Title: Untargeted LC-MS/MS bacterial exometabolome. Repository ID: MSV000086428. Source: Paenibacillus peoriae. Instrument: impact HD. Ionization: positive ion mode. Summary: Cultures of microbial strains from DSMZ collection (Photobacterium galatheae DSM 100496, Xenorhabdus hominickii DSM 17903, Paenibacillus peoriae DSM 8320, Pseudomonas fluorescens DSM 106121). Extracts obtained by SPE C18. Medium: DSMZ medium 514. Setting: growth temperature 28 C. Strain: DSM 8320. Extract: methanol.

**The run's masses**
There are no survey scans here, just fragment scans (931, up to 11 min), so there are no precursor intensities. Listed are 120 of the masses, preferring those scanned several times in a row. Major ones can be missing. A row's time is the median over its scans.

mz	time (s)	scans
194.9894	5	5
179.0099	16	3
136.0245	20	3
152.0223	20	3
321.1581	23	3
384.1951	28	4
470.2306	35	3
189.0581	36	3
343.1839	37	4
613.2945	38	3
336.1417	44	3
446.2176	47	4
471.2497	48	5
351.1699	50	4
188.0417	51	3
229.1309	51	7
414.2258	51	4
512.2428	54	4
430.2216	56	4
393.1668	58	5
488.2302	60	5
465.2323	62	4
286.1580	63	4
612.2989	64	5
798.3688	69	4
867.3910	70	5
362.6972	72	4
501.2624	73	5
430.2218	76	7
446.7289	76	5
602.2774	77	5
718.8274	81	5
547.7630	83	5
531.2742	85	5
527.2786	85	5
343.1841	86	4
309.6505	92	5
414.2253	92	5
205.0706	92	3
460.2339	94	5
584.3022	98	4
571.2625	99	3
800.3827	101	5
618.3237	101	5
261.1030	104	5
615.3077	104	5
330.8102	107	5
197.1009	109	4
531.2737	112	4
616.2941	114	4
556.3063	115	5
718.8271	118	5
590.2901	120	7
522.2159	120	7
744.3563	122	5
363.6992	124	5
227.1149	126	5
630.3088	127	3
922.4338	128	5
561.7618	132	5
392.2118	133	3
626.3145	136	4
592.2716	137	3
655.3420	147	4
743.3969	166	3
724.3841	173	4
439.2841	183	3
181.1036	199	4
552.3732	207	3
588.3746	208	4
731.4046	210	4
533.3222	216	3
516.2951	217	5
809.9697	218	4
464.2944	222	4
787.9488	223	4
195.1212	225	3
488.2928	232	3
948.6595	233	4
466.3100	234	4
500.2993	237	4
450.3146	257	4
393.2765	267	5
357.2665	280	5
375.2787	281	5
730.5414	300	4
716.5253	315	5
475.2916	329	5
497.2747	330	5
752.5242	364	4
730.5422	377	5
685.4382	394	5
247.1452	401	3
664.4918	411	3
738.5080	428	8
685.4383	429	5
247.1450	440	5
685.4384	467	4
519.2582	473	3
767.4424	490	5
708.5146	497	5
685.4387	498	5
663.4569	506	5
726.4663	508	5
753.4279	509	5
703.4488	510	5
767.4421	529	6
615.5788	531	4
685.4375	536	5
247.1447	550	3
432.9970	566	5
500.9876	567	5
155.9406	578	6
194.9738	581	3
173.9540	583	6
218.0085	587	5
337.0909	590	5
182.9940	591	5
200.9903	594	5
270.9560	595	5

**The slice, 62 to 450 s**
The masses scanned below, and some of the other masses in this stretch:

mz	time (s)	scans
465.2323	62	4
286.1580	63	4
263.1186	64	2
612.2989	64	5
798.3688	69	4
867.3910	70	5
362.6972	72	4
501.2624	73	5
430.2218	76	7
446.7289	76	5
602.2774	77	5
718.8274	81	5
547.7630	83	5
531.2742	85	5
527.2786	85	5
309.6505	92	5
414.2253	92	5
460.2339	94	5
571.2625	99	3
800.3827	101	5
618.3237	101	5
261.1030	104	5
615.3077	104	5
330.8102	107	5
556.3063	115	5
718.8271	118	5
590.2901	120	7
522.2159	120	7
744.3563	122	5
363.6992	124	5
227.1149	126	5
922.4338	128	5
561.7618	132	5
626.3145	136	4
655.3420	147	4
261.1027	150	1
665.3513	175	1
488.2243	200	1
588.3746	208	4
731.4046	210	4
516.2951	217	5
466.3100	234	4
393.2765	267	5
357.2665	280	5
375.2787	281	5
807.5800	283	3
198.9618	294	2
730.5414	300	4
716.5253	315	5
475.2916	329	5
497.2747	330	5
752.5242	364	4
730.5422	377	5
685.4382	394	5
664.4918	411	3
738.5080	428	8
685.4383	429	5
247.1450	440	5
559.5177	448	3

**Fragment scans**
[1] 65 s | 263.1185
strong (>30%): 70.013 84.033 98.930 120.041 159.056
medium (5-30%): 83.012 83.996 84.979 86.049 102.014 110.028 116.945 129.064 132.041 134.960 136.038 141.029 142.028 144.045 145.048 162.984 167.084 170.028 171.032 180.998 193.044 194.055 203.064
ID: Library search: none. Formula: undetermined.

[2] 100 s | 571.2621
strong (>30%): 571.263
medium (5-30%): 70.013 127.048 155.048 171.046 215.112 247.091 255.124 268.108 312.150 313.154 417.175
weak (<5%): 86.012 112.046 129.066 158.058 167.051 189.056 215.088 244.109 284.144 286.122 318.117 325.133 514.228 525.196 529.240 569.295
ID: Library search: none. Formula: undetermined.

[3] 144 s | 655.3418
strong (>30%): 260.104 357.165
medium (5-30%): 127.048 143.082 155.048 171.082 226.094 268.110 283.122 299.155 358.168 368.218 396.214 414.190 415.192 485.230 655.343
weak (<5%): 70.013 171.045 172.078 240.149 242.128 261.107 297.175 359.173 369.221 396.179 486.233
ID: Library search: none. Tentative formulas, best first: C39H47N2O7+, score 0.09.

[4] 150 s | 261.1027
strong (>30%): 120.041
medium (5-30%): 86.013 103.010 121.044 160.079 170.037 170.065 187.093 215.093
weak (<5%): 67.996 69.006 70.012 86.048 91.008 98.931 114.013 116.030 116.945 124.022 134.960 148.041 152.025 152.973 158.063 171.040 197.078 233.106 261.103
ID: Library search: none. Tentative formulas, best first: C9H17N4O3S+, score 0.51. If right, neutral C9H16N4O3S, [M+H]+. If C9H17N4O3S+: assigned product ions: 170.037 C6H8N3OS+, 160.079 C7H14NOS+.

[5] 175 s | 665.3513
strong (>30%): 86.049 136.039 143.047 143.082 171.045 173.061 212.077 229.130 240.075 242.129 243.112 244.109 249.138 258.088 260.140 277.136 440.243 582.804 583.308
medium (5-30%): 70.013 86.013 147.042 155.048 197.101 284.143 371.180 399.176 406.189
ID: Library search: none. Formula: undetermined.

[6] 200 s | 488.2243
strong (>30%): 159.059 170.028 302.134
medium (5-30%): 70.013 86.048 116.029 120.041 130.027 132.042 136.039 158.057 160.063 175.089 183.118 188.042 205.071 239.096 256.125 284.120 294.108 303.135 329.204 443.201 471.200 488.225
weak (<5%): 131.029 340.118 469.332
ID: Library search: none. Tentative formulas, best first: C25H34N3O5S+, score 0.19.

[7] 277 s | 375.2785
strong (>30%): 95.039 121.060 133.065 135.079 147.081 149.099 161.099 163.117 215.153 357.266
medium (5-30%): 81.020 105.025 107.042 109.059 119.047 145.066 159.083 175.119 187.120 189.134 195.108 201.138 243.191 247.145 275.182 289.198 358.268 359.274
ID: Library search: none. Tentative formulas, best first: C18H39N4O2S+, score 0.27. Precursor loses H2O to 357.266.

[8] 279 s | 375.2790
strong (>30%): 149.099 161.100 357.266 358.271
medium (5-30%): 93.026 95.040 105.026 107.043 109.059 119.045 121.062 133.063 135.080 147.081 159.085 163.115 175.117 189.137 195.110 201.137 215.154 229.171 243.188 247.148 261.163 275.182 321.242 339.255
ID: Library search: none. Formula: undetermined. Precursor loses H2O to 357.266, 2 H2O to 339.255.

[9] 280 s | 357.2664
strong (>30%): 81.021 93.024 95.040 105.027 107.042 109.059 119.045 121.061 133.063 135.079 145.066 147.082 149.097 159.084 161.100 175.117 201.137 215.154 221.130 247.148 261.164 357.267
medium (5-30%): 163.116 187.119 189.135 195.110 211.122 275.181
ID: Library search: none. Formula: undetermined. Fragments with one fitting formula: 149.097 C10H13O+.

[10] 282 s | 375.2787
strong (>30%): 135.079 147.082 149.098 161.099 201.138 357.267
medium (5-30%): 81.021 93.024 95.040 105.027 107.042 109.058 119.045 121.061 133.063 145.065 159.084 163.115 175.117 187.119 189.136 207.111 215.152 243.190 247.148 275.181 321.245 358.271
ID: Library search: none. Formula: undetermined. Precursor loses H2O to 357.267, 3 H2O to 321.245.

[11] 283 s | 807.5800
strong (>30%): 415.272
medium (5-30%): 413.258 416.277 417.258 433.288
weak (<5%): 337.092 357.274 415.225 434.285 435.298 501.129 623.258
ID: Tentative composition C48H80NaO8+. This scan alone may not settle the call. Estimated probability 0.79.
Candidates for C24H40O4 [2M+Na]+, with the chance of each:
  4% CC(CCC(=O)O)C1CCC2C3CCC4CC(O)CCC4(C)C3C(O)CC12C
  4% Hyodeoxycholic acid, CC(CCC(=O)O)C1CCC2C3CC(O)C4CC(O)CCC4(C)C3CCC12C
  3% Deoxycholic acid, CC(CCC(=O)O)C1CCC2C3CCC4CC(O)CCC4(C)C3CC(O)C12C
  3% COC(=O)CC(C)C1CCC2C3C(O)CC4CC(O)CCC4(C)C3CCC12C
  86% something else
Peak assignments:
  415.272 = C22H39O7+

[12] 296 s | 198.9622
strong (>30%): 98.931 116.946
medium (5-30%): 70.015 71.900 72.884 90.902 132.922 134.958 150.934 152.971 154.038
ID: Reads as inorganic or metal-containing ion. Estimated probability 0.80.

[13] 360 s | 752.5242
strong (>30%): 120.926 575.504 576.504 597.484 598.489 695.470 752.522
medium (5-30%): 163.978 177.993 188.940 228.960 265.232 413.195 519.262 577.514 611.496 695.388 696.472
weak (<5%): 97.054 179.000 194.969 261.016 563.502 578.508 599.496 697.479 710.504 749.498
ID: Tentative composition C40H76NNaO8P+.
Peak assignments:
  194.969 = C4H4O7P+
  710.504 = C38H74NNaO7P+
  752.522 = precursor

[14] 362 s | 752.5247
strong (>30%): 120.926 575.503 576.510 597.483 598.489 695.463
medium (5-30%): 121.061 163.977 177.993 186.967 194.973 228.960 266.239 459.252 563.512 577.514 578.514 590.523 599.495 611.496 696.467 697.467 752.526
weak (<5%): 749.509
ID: Tentative composition C40H76NNaO8P+.
Peak assignments:
  695.463 = C37H69NaO8P+
  752.526 = precursor

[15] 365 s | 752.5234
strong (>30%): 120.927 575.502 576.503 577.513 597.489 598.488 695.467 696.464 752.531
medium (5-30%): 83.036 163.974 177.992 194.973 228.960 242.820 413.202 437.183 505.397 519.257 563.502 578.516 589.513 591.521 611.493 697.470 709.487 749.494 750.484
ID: Tentative composition C40H76NNaO8P+.
Peak assignments:
  163.974 = C3H3NO5P+
  695.467 = C37H69NaO8P+

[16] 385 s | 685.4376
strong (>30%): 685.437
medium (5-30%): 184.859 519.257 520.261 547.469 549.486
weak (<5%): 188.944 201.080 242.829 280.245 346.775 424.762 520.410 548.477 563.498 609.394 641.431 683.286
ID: Tentative composition C42H63NaO4P+. Another ion of the same compound would help confirm this.

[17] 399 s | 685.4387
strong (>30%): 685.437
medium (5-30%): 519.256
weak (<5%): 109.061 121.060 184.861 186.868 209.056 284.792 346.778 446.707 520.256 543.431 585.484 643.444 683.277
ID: Composition C42H63NaO4P+; not identified further. Another ion of the same compound would help confirm this.

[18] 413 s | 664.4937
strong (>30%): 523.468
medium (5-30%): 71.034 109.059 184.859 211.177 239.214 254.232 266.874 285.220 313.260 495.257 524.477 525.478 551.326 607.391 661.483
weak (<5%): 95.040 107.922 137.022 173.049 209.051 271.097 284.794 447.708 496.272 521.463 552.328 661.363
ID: Fragments are those of a phosphatidylethanolamine. Mass fits PE 30:0, C35H70NO8P, as [M+H]+.
Peak assignments:
  285.220 = C20H29O+
  523.468 = C33H63O4+

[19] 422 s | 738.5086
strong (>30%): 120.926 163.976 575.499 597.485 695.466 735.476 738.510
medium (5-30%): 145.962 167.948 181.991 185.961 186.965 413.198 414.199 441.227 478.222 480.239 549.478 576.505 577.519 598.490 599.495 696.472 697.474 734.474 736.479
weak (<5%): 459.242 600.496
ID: Tentative composition C41H73NO8P+.

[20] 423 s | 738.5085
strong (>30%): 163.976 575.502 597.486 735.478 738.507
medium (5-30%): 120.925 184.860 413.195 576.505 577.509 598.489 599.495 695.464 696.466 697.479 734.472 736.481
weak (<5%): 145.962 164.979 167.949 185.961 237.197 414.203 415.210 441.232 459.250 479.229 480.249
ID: A weak lead: PE 36:5, C41H72NO8P, [M+H]+. Estimated probability 0.57.
Peak assignments:
  163.976 = C3H3NO5P+
  459.250 = C23H40O7P+
  575.502 = C37H67O4+
  695.464 = C39H68O8P+
  697.479 = C39H70O8P+
  738.507 = precursor

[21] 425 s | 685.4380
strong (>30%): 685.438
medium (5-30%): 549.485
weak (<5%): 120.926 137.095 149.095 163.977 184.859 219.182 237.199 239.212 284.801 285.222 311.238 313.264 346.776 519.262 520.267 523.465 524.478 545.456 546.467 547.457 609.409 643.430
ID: Tentative composition C42H63NaO4P+. Another ion of the same compound would help confirm this.

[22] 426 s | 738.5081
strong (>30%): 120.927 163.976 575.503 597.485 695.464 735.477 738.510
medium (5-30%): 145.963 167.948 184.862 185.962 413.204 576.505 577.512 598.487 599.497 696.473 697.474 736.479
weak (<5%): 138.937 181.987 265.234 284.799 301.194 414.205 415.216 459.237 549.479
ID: Tentative composition C41H73NO8P+.

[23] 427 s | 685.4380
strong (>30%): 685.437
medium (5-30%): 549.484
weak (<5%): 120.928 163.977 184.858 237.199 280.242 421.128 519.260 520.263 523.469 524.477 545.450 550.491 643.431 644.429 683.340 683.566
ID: Tentative composition C42H63NaO4P+. Another ion of the same compound would help confirm this.

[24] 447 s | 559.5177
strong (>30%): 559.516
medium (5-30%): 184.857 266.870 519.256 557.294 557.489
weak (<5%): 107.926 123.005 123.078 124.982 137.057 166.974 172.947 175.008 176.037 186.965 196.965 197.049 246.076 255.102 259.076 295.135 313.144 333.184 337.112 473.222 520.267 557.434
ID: Reads as inorganic or metal-containing ion. This scan alone may not settle the call. Estimated probability 0.62.

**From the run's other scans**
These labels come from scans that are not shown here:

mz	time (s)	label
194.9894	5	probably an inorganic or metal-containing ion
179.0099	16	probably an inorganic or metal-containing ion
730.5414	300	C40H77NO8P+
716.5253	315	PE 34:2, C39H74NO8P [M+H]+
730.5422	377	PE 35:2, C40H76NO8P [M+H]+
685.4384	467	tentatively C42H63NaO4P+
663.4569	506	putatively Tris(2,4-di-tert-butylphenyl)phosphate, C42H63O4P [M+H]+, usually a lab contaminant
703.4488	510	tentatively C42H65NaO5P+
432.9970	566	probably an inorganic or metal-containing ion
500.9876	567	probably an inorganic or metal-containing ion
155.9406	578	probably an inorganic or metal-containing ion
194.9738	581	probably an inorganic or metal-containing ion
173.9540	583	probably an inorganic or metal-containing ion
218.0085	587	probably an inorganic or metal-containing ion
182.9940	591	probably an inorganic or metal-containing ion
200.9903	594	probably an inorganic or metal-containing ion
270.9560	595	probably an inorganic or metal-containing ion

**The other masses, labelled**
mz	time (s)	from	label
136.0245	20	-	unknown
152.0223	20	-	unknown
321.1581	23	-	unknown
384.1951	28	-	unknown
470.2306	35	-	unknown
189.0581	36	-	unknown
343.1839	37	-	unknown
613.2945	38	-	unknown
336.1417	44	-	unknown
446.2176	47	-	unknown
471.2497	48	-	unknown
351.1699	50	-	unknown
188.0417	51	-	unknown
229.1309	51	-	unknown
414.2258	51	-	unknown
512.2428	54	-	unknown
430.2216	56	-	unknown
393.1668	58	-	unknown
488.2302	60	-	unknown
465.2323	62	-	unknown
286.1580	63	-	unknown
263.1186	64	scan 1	unknown
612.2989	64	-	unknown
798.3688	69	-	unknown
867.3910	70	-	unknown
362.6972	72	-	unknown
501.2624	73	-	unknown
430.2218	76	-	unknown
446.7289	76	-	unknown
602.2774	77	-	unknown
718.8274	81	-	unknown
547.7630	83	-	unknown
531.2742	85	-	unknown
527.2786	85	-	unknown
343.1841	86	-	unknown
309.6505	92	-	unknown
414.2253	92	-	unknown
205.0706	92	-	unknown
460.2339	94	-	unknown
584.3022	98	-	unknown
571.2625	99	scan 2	unknown
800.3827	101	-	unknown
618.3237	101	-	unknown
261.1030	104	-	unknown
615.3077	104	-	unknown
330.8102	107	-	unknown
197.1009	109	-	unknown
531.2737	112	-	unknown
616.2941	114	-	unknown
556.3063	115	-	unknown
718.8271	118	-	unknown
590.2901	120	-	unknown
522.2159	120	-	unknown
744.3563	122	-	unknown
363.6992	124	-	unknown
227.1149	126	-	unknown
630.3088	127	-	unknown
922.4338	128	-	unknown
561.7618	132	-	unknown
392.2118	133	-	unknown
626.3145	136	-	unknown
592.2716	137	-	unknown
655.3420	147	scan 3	unknown
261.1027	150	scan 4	unknown
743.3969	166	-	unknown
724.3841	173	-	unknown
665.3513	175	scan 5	unknown
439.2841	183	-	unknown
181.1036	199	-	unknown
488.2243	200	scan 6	unknown
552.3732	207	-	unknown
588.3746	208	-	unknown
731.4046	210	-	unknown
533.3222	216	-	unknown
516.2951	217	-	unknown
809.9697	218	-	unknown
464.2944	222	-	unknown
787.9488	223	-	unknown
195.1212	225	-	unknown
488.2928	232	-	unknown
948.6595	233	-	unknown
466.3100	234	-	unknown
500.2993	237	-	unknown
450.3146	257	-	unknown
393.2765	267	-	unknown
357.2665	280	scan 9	unknown
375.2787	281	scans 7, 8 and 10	unknown
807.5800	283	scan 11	tentatively C48H80NaO8+
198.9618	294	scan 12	probably an inorganic or metal-containing ion
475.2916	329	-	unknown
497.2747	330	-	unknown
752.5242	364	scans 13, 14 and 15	tentatively C40H76NNaO8P+
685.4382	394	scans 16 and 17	tentatively C42H63NaO4P+
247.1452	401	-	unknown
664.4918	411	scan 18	PE 30:0, C35H70NO8P [M+H]+
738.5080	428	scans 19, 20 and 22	tentatively PE 36:5, C41H72NO8P [M+H]+
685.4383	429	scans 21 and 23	tentatively C42H63NaO4P+
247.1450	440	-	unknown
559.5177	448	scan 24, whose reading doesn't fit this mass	unknown
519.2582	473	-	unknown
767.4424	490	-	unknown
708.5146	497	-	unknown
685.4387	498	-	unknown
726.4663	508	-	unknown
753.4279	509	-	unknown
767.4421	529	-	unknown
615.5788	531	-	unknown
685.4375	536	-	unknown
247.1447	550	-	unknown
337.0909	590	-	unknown